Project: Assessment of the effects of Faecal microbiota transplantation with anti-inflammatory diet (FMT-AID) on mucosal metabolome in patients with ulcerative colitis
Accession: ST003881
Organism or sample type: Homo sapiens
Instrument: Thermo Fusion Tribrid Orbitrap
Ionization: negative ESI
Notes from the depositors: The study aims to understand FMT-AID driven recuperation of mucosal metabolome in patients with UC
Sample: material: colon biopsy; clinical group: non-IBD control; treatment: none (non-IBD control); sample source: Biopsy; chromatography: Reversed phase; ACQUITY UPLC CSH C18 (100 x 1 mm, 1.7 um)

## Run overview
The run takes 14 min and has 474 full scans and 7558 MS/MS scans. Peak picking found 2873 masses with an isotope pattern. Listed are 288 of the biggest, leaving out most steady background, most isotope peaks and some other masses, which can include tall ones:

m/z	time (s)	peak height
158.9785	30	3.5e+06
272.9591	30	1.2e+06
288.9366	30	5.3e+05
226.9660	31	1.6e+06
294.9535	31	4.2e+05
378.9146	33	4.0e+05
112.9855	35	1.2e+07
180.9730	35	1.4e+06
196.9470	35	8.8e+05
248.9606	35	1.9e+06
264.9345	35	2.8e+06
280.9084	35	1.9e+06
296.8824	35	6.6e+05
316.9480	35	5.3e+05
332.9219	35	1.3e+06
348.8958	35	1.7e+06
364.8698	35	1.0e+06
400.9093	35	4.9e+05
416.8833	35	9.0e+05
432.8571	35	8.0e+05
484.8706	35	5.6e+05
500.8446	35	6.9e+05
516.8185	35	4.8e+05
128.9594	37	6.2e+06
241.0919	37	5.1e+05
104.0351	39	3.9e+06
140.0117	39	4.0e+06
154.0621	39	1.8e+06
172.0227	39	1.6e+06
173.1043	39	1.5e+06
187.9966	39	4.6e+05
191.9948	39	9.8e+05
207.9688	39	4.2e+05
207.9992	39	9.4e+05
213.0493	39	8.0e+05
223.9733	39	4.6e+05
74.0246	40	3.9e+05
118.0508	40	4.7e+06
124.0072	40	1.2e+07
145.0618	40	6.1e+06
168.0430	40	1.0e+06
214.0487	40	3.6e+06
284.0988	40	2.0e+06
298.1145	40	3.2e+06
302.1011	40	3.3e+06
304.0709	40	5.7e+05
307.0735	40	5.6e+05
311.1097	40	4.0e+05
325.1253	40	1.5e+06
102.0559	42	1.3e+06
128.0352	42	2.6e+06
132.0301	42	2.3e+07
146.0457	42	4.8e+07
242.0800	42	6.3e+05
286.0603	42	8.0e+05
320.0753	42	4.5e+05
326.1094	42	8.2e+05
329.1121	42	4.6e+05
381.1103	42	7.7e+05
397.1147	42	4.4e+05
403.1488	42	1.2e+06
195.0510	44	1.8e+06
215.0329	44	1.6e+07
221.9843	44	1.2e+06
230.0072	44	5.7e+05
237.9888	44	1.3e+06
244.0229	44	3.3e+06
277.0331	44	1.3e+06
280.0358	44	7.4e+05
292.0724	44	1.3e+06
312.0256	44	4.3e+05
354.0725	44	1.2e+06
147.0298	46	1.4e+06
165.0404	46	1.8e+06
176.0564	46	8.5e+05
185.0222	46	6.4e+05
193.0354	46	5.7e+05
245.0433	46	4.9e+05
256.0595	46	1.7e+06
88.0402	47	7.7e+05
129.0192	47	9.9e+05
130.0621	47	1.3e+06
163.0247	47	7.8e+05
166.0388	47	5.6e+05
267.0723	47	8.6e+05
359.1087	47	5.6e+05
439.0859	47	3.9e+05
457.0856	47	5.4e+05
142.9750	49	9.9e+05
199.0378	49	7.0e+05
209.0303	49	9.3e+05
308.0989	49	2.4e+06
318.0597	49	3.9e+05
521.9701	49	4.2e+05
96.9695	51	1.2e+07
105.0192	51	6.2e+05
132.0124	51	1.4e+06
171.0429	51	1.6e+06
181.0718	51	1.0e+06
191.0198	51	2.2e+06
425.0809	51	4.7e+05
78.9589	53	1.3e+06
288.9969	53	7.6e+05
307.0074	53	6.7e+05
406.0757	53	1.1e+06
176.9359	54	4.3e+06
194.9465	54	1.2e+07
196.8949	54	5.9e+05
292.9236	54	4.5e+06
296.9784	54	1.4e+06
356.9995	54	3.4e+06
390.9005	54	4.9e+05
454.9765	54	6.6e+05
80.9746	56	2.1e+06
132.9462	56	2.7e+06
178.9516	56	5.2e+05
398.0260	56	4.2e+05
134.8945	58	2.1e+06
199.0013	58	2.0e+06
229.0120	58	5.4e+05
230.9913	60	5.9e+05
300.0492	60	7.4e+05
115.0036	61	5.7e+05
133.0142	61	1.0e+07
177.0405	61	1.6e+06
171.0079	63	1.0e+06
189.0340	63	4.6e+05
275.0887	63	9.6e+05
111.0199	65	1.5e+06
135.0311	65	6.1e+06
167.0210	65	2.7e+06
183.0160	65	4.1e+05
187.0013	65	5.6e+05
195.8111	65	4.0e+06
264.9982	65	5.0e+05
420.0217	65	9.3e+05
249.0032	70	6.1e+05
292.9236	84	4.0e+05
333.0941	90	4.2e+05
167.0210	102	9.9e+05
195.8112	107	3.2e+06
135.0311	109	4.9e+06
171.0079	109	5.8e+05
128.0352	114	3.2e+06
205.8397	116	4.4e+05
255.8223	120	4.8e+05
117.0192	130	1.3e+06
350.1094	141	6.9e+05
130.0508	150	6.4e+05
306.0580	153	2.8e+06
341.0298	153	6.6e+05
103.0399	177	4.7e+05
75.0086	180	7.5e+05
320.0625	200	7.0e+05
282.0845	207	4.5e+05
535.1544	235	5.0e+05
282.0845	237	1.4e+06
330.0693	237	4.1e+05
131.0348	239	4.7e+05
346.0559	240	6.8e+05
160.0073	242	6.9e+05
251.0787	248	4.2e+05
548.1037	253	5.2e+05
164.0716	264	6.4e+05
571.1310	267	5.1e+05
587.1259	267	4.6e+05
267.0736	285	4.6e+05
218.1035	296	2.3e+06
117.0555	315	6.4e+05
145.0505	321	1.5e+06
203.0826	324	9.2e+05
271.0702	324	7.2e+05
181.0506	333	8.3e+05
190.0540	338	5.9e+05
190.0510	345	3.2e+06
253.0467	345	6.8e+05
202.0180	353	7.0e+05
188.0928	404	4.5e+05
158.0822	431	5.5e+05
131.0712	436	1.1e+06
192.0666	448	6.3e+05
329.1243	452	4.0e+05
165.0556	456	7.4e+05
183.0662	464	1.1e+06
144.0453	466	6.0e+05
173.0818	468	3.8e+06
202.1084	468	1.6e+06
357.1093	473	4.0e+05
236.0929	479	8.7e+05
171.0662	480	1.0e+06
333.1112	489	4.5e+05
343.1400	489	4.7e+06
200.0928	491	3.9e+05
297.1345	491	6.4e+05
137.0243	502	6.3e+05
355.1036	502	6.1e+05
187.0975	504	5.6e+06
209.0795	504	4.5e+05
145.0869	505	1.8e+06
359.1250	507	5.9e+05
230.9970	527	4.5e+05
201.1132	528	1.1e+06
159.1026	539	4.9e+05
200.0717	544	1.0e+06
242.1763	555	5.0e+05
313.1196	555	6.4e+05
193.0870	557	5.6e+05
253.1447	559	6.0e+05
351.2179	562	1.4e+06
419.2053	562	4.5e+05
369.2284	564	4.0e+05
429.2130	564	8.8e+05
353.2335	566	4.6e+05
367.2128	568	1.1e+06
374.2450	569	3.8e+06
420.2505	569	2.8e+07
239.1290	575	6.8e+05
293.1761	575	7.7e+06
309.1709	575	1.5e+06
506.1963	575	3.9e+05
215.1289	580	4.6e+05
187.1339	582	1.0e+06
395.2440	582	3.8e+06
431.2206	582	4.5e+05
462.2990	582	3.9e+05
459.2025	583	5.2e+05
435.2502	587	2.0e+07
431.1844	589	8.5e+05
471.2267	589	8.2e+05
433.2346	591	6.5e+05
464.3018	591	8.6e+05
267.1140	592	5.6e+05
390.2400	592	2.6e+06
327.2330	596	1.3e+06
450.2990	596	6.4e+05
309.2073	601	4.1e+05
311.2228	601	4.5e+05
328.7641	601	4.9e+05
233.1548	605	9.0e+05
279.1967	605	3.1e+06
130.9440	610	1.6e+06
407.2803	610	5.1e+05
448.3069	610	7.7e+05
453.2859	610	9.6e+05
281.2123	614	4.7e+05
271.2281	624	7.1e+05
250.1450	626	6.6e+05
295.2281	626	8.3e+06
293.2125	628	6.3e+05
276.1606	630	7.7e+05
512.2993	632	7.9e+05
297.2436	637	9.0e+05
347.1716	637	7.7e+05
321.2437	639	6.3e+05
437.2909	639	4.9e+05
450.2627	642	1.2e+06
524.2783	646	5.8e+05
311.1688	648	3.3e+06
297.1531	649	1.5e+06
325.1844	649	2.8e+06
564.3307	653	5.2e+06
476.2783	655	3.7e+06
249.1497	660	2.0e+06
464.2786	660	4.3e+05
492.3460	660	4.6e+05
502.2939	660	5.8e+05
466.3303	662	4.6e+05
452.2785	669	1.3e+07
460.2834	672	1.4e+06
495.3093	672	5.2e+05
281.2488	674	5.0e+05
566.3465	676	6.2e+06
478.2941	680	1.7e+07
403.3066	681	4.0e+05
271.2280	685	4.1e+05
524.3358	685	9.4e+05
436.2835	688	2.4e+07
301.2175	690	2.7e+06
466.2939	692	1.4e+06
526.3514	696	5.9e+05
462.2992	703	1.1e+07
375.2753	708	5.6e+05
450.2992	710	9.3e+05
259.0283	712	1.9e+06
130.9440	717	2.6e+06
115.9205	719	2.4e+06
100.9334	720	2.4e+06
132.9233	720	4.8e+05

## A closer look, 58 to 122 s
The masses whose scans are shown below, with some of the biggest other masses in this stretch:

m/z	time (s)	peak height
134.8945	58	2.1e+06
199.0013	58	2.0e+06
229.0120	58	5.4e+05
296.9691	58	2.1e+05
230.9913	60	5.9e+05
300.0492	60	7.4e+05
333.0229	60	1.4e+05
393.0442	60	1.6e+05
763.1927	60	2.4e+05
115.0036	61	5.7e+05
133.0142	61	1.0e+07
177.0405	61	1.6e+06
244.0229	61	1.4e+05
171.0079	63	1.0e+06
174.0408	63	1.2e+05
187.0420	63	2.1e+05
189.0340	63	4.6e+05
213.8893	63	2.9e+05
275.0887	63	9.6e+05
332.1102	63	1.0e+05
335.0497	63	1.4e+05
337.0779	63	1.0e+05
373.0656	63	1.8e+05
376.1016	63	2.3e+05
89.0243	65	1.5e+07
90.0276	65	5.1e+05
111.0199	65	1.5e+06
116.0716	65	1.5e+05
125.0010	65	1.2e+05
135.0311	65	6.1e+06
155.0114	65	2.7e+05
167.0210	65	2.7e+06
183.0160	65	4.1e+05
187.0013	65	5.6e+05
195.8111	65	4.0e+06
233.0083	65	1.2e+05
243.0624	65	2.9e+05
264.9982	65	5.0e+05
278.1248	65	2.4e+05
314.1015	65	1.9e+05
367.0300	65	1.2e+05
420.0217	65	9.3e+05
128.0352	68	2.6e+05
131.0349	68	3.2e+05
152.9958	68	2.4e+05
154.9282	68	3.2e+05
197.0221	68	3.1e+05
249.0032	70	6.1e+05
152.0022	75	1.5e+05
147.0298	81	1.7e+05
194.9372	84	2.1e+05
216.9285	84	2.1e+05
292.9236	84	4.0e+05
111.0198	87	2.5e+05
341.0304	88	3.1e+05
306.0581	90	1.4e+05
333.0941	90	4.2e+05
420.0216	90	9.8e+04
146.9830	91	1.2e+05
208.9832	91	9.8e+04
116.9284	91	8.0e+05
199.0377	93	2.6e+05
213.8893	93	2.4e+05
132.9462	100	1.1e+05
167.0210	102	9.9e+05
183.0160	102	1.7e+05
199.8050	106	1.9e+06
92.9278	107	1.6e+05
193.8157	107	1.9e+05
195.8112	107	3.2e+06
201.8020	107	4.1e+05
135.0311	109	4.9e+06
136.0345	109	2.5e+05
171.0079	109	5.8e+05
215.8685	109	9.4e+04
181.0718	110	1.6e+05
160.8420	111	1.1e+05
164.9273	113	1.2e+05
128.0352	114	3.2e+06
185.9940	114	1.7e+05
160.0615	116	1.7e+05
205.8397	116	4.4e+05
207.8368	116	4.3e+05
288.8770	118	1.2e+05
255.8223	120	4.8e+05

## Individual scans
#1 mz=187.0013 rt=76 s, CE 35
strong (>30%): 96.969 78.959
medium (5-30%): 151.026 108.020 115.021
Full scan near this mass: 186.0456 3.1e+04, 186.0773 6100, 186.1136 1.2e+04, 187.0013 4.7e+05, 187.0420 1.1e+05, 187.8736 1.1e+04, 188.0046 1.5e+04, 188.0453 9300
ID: C3H8O7P-; most likely C3H9O7P as [M-H]-. No structure assigned. Confidence 0.99. Likely class: Organic phosphoric acids and derivatives.
Peak assignments: 96.969 = H2O4P- loss of C3H6O3 | 78.959 = O3P- loss of C3H8O4
Possible structures for C3H9O7P [M-H]- (probability): [(2R)-2,3,3-trihydroxypropyl] dihydrogen phosphate, O=P(O)(O)OCC(O)C(O)O, p=0.32 | 1,2,3-trihydroxypropyl dihydrogen phosphate, O=P(O)(O)OC(O)C(O)CO, p=0.11 | 2,2,3-trihydroxypropyl dihydrogen phosphate, O=P(O)(O)OCC(O)(O)CO, p=0.06 | CC(O)C(O)(O)OP(=O)(O)O (in silico), p=0.03 | not listed, p=0.48

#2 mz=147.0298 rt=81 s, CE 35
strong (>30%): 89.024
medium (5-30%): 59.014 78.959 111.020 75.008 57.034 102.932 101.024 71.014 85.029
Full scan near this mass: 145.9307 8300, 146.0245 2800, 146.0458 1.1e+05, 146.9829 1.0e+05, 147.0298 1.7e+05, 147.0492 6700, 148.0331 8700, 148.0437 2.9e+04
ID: Composition C5H7O5-; not identified further. Confidence 1.00.
Peak assignments: 101.024 = C4H5O3- loss of CH2O2 | 89.024 = C3H5O3- loss of C2H2O2 | 85.029 = C4H5O2- loss of CH2O3 | 75.008 = C2H3O3- loss of C3H4O2 | 71.014 = C3H3O2- loss of C2H4O3 | 59.014 = C2H3O2- loss of C3H4O3 | 57.034 = C3H5O- loss of C2H2O4

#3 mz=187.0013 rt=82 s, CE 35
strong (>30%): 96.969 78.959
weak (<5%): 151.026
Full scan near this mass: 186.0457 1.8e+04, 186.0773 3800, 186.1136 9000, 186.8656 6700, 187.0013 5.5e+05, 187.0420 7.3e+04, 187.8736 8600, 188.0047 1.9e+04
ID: C3H8O7P-; most likely C3H9O7P as [M-H]-. No structure assigned. Confidence 0.99. Likely class: Organic phosphoric acids and derivatives.
Peak assignments: 96.969 = H2O4P- loss of C3H6O3 | 78.959 = O3P- loss of C3H8O4
Possible structures for C3H9O7P [M-H]- (probability): [(2R)-2,3,3-trihydroxypropyl] dihydrogen phosphate, O=P(O)(O)OCC(O)C(O)O, p=0.32 | 1,2,3-trihydroxypropyl dihydrogen phosphate, O=P(O)(O)OC(O)C(O)CO, p=0.11 | 2,2,3-trihydroxypropyl dihydrogen phosphate, O=P(O)(O)OCC(O)(O)CO, p=0.06 | CC(O)C(O)(O)OP(=O)(O)O (in silico), p=0.03 | not listed, p=0.48

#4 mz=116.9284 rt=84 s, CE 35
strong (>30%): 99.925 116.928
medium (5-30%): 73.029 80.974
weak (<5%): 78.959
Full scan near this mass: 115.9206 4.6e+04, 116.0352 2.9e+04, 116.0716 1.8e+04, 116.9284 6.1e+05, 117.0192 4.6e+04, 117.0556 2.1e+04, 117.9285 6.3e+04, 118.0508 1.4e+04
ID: Reads as inorganic or metal-containing ion. Confidence 0.80.

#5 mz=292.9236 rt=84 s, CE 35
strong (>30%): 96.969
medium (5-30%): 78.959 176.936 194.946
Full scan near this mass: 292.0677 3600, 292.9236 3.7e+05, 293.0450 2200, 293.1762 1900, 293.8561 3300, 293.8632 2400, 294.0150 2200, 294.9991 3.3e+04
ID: Reads as inorganic or metal-containing ion. Confidence 0.80.

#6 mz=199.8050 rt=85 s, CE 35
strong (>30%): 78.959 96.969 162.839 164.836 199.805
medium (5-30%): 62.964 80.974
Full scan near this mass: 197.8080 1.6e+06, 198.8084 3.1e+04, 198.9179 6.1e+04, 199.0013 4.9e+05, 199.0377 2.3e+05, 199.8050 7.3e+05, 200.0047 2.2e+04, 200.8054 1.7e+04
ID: Reads as inorganic or metal-containing ion. Confidence 0.80.

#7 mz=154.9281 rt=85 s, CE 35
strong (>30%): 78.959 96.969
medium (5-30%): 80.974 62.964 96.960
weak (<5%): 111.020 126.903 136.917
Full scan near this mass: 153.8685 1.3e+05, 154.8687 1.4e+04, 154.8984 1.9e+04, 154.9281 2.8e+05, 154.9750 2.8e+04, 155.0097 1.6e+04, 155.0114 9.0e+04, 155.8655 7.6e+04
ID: Reads as inorganic or metal-containing ion. Confidence 0.80.

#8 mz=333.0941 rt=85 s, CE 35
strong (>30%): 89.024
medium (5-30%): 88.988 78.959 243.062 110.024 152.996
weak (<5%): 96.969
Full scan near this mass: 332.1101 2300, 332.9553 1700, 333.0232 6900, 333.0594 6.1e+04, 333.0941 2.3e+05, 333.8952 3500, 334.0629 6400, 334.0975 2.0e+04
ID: C12H17N2O9-; most likely C12H18N2O9 as [M-H]-. No structure assigned. This scan alone may not settle the call. Confidence 0.77.
Peak assignments: 243.062 = C9H11N2O6- loss of C3H6O3 | 110.024 = C5H4NO2- | 89.024 = C3H5O3- | 88.988 = C2HO4-

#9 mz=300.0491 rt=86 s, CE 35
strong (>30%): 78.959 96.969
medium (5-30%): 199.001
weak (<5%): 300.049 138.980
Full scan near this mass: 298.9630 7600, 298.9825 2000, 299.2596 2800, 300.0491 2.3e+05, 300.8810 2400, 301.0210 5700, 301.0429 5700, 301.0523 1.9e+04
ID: [M-H]- of C8H16NO9P; best candidate, uncertain: N-Acetyl-D-Glucosamine 6-Phosphate, CC(=O)NC1C(O)OC(COP(=O)(O)O)C(O)C1O. Confidence 0.61. Likely class: Organooxygen compounds.
Peak assignments: 300.049 = precursor | 199.001 = C4H8O7P- loss of C4H7NO2 | 96.969 = H2O4P- | 78.959 = O3P-
Possible structures for C8H16NO9P [M-H]- (probability): N-Acetyl-D-Glucosamine 6-Phosphate, CC(=O)NC1C(O)OC(COP(=O)(O)O)C(O)C1O, p=0.61 | CC(=O)NC(C=O)C(O)C(O)C(O)COP(=O)(O)O, p=0.07 | not listed, p=0.32

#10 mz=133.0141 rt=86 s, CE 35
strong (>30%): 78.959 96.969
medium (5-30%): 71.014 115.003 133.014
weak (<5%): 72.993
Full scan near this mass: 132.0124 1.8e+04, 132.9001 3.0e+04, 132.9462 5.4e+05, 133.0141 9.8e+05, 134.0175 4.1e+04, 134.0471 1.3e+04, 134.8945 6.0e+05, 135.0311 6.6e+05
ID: Composition C4H5O5-; not identified further. Much of the strong signal is not assigned to this ion.

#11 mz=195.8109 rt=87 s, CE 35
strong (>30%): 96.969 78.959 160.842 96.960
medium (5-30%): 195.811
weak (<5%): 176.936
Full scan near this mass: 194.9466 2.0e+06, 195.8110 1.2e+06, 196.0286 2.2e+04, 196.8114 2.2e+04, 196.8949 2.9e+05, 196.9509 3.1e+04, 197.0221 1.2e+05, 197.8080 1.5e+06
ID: Reads as inorganic or metal-containing ion. Confidence 0.80.

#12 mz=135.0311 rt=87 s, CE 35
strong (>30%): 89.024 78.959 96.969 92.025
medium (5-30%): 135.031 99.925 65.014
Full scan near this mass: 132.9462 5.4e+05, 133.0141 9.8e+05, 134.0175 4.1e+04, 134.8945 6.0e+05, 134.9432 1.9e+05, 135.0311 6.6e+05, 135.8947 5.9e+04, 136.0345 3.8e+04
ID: Composition C5H3N4O-; not identified further. This scan alone may not settle the call. The spectrum may be mixed.

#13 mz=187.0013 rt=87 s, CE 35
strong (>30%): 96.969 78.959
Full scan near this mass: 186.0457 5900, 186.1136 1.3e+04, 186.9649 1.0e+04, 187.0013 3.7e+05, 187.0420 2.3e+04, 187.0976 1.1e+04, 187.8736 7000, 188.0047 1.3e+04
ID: C3H8O7P-; most likely C3H9O7P as [M-H]-. No structure assigned. Confidence 0.99. Likely class: Organic phosphoric acids and derivatives.
Peak assignments: 96.969 = H2O4P- loss of C3H6O3 | 78.959 = O3P- loss of C3H8O4
Possible structures for C3H9O7P [M-H]- (probability): [(2R)-2,3,3-trihydroxypropyl] dihydrogen phosphate, O=P(O)(O)OCC(O)C(O)O, p=0.32 | 1,2,3-trihydroxypropyl dihydrogen phosphate, O=P(O)(O)OC(O)C(O)CO, p=0.11 | 2,2,3-trihydroxypropyl dihydrogen phosphate, O=P(O)(O)OCC(O)(O)CO, p=0.06 | CC(O)C(O)(O)OP(=O)(O)O (in silico), p=0.03 | not listed, p=0.48

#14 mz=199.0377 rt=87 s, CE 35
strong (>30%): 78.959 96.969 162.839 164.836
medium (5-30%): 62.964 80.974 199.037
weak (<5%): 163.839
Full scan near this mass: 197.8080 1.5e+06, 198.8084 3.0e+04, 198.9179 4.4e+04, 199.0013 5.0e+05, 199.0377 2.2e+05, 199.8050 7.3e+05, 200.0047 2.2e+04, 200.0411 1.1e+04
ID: C5H12O6P-; most likely C5H13O6P as [M-H]-. No structure assigned. Confidence 0.71. The spectrum may be mixed.
Peak assignments: 199.037 = precursor | 96.969 = H2O4P- loss of C5H10O2 | 80.974 = H2O3P- loss of C5H10O3 | 78.959 = O3P- loss of C5H12O3
Possible structures for C5H13O6P [M-H]- (probability): OCC(CO)(CO)COP(O)O, p=0.18 | [(2R,3S)-2,3,4-trihydroxypentyl] dihydrogen phosphite, CC(O)C(O)C(O)COP(O)O, p=0.06 | not listed, p=0.76

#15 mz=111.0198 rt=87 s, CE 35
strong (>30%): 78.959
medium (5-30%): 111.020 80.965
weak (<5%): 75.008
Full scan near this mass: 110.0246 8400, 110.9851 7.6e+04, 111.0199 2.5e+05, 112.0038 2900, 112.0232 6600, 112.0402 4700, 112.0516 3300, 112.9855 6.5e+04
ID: Reads as inorganic or metal-containing ion. Confidence 0.80.

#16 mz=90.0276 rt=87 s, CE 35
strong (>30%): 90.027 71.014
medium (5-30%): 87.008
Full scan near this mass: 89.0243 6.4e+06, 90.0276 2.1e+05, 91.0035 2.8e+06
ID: [M-H]- of C3H6O3; best candidate, uncertain: Lactic acid, CC(O)C(=O)O. The selected precursor is its M+1 isotope peak. Confidence 0.52.

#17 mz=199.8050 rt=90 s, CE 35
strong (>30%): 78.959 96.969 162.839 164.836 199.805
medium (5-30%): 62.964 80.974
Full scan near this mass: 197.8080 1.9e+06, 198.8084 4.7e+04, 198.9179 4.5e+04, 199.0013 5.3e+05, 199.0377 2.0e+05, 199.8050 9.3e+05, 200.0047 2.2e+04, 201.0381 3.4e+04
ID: Reads as inorganic or metal-containing ion. Confidence 0.80.

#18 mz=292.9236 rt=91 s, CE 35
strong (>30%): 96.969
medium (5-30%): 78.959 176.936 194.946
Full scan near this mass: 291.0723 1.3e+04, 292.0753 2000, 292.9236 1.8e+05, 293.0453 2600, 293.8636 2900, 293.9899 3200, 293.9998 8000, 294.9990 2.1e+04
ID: Reads as inorganic or metal-containing ion. Confidence 0.80.

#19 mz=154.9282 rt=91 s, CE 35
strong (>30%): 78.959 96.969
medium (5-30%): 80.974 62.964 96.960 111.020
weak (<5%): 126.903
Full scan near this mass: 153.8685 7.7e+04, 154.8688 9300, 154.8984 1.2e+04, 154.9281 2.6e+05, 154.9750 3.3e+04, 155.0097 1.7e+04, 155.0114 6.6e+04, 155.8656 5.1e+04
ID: Reads as inorganic or metal-containing ion. Confidence 0.80.

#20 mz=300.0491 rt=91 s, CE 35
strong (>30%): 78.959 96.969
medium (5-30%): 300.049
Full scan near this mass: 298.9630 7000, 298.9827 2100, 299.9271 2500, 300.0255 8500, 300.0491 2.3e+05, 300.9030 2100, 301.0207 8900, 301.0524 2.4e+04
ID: [M-H]- of C8H16NO9P; best candidate, uncertain: N-Acetyl-D-Glucosamine 6-Phosphate, CC(=O)NC1C(O)OC(COP(=O)(O)O)C(O)C1O. Confidence 0.61. Likely class: Organooxygen compounds.
Peak assignments: 300.049 = precursor | 96.969 = H2O4P- | 78.959 = O3P-
Possible structures for C8H16NO9P [M-H]- (probability): N-Acetyl-D-Glucosamine 6-Phosphate, CC(=O)NC1C(O)OC(COP(=O)(O)O)C(O)C1O, p=0.61 | CC(=O)NC(C=O)C(O)C(O)C(O)COP(=O)(O)O, p=0.07 | not listed, p=0.32

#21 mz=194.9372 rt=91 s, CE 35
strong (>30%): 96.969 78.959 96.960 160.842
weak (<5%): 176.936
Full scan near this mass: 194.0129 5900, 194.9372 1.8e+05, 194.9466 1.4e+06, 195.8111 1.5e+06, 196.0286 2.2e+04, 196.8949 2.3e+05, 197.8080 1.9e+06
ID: Reads as inorganic or metal-containing ion. Confidence 0.80. The spectrum may be mixed.

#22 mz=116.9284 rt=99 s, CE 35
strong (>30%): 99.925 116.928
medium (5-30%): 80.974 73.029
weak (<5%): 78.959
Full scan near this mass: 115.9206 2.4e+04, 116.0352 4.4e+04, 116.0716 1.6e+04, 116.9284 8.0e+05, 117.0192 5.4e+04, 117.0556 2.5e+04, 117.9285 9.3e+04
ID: Reads as inorganic or metal-containing ion. Confidence 0.80.

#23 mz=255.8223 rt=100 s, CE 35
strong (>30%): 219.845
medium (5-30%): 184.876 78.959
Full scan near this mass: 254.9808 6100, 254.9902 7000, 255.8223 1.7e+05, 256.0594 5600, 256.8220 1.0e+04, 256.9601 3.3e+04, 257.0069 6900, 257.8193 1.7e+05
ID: Reads as inorganic or metal-containing ion. This scan alone may not settle the call. Confidence 0.78.

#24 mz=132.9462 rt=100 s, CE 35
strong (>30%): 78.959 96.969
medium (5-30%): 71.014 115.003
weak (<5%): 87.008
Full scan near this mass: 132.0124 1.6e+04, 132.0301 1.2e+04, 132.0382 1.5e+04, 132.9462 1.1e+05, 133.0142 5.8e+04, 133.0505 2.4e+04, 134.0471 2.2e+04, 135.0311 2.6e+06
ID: Reads as inorganic or metal-containing ion. Confidence 0.80.

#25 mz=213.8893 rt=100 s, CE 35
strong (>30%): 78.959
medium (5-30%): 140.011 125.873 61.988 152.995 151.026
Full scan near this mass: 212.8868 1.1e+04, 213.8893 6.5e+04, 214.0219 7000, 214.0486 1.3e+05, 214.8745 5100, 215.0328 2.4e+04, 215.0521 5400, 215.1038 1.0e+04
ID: Reads as inorganic or metal-containing ion. This scan alone may not settle the call. Confidence 0.78. The spectrum may be mixed.

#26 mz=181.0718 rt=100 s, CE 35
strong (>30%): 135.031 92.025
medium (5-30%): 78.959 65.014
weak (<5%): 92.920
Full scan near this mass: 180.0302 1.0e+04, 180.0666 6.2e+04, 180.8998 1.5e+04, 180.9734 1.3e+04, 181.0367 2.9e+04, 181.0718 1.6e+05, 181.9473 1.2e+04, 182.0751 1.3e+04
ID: Unknown.

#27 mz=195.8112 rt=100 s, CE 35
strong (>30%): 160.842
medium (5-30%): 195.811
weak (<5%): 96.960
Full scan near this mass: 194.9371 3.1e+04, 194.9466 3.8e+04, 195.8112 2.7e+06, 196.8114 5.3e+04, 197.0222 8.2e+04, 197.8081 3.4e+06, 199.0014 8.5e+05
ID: Reads as inorganic or metal-containing ion. Confidence 0.80.

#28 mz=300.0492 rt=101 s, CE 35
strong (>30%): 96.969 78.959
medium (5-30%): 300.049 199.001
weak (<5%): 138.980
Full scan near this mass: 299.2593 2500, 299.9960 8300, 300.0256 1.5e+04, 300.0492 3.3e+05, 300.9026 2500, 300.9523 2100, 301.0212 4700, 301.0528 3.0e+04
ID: [M-H]- of C8H16NO9P; best candidate, uncertain: N-Acetyl-D-Glucosamine 6-Phosphate, CC(=O)NC1C(O)OC(COP(=O)(O)O)C(O)C1O. Confidence 0.61. Likely class: Organooxygen compounds.
Peak assignments: 300.049 = precursor | 199.001 = C4H8O7P- loss of C4H7NO2 | 138.980 = C2H4O5P- loss of C6H11NO4 | 96.969 = H2O4P- | 78.959 = O3P-
Possible structures for C8H16NO9P [M-H]- (probability): N-Acetyl-D-Glucosamine 6-Phosphate, CC(=O)NC1C(O)OC(COP(=O)(O)O)C(O)C1O, p=0.61 | CC(=O)NC(C=O)C(O)C(O)C(O)COP(=O)(O)O, p=0.07 | not listed, p=0.32

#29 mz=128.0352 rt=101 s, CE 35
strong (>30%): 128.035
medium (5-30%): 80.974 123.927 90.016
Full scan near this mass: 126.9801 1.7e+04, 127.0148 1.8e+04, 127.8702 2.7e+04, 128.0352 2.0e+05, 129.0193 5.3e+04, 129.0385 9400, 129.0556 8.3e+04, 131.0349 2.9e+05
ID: Best ion formula, uncertain: C5H6NO3-.

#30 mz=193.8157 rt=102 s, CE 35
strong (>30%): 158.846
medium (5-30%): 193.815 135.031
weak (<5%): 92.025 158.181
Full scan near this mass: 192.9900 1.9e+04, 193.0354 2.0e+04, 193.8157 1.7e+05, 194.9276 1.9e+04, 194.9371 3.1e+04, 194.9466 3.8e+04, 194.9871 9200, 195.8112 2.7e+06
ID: Reads as inorganic or metal-containing ion. This scan alone may not settle the call. Confidence 0.78.

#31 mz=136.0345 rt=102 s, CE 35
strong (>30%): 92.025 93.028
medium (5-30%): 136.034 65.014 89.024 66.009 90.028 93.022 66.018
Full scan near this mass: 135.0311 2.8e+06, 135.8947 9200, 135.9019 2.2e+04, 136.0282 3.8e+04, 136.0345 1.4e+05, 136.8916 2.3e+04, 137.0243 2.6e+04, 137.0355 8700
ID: Best ion formula, uncertain: C5H3N4O-. The selected precursor is its M+1 isotope peak. Confidence 0.89.

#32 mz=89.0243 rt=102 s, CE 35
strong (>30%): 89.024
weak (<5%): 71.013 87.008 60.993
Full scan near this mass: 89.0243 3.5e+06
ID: [M-H]- of C3H6O3, probably Lactic acid, CC(O)C(=O)O. Confidence 0.87.
Peak assignments: 89.024 = precursor | 71.013 = C3H3O2- loss of H2O | 60.993 = CHO3- loss of C2H4
Possible structures for C3H6O3 [M-H]- (probability): Lactic acid, CC(O)C(=O)O, p=0.87 | Dihydroxyacetone, O=C(CO)CO, p=0.06 | not listed, p=0.07

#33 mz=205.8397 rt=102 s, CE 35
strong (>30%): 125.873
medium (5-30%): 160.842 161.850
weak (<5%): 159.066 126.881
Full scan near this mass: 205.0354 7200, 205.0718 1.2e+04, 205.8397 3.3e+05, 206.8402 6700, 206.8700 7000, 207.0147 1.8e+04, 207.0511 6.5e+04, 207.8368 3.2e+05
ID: Reads as inorganic or metal-containing ion. Confidence 0.80.

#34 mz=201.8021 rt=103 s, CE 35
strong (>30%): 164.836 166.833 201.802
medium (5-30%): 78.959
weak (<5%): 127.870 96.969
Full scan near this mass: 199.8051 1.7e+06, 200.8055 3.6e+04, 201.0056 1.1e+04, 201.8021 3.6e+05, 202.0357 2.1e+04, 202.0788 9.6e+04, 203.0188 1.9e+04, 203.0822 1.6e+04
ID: Reads as inorganic or metal-containing ion. Confidence 0.80.

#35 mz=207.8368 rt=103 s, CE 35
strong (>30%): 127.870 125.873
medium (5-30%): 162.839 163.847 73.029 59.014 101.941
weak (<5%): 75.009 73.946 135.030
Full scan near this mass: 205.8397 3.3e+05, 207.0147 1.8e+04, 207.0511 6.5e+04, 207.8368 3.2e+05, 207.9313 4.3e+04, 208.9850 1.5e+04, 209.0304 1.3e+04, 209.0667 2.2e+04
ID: Reads as inorganic or metal-containing ion. Confidence 0.80.

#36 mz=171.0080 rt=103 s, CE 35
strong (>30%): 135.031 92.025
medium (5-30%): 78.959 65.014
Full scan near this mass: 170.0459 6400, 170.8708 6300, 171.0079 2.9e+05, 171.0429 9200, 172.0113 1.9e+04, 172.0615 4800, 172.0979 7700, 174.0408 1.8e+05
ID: Composition C5H4ClN4O-; not identified further. Confidence 1.00.
Peak assignments: 135.031 = C5H3N4O- loss of HCl | 92.025 = C4H2N3- loss of CH2ClNO | 65.014 = C3HN2- loss of C2H3ClN2O

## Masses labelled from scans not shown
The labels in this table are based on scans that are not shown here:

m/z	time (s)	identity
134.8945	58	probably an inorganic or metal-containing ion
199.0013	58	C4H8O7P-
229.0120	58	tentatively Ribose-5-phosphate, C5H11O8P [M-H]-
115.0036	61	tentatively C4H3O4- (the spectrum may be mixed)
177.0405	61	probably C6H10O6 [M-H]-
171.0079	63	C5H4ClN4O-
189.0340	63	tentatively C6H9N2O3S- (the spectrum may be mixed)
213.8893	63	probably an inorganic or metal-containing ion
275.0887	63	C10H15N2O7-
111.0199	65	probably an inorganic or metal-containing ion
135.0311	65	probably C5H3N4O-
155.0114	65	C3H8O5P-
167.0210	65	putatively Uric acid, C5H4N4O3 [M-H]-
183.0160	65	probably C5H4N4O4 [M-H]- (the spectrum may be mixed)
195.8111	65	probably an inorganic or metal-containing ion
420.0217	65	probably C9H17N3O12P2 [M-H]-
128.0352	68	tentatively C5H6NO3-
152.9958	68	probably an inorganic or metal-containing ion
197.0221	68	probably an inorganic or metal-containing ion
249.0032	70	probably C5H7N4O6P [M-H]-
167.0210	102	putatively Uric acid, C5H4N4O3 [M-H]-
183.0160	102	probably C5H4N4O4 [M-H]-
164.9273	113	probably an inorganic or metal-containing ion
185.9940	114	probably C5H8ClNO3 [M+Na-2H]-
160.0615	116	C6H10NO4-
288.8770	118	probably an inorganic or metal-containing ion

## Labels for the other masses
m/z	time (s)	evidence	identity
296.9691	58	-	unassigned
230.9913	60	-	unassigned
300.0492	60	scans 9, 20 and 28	tentatively N-Acetyl-D-Glucosamine 6-Phosphate, C8H16NO9P [M-H]-
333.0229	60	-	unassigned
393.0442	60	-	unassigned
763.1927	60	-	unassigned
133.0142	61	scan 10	probably C4H5O5- (the spectrum may be mixed)
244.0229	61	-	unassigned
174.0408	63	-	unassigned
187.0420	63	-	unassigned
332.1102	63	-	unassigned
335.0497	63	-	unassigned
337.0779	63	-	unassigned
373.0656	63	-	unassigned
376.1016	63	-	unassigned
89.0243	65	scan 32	likely Lactic acid, C3H6O3 [M-H]-
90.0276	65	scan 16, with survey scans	probably an isotope peak of 89.0243
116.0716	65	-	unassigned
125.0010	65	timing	probably [M+Cl]- of the molecule that gives 89.0243 (likely Lactic acid)
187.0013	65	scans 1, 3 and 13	probably C3H9O7P [M-H]-
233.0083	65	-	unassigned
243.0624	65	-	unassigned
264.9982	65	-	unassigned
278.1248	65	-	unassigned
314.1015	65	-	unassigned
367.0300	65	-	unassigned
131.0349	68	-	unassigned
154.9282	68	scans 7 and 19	probably an inorganic or metal-containing ion
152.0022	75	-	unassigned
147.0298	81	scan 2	C5H7O5-
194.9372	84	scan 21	probably an inorganic or metal-containing ion
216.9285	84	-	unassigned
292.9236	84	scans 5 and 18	probably an inorganic or metal-containing ion
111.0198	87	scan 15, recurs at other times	probably an inorganic or metal-containing ion (perhaps background, or a peak's tail)
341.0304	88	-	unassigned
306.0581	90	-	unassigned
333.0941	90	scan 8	probably C12H18N2O9 [M-H]-
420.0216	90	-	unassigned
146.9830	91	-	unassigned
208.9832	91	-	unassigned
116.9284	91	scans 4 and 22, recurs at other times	probably an inorganic or metal-containing ion (perhaps background, or a peak's tail)
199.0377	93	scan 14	probably C5H13O6P [M-H]- (the spectrum may be mixed)
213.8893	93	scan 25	probably an inorganic or metal-containing ion
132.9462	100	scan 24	probably an inorganic or metal-containing ion
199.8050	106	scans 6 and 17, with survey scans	probably an isotope peak of 197.8081
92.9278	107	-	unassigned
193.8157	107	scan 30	probably an inorganic or metal-containing ion
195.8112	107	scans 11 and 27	probably an inorganic or metal-containing ion
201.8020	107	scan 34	probably an inorganic or metal-containing ion
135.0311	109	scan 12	probably C5H3N4O- (the spectrum may be mixed)
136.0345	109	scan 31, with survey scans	probably an isotope peak of 135.0311
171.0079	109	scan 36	C5H4ClN4O-
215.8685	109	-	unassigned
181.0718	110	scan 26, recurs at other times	unassigned (perhaps background, or a peak's tail)
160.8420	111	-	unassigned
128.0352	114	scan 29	tentatively C5H6NO3-
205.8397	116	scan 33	probably an inorganic or metal-containing ion
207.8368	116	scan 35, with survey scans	probably an isotope peak of 205.8397
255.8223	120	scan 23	probably an inorganic or metal-containing ion

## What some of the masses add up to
- At 65 s, 2 masses probably come from one molecule, likely Lactic acid (C3H6O3): 89.0243 [M-H]- and 125.0010 [M+Cl]-.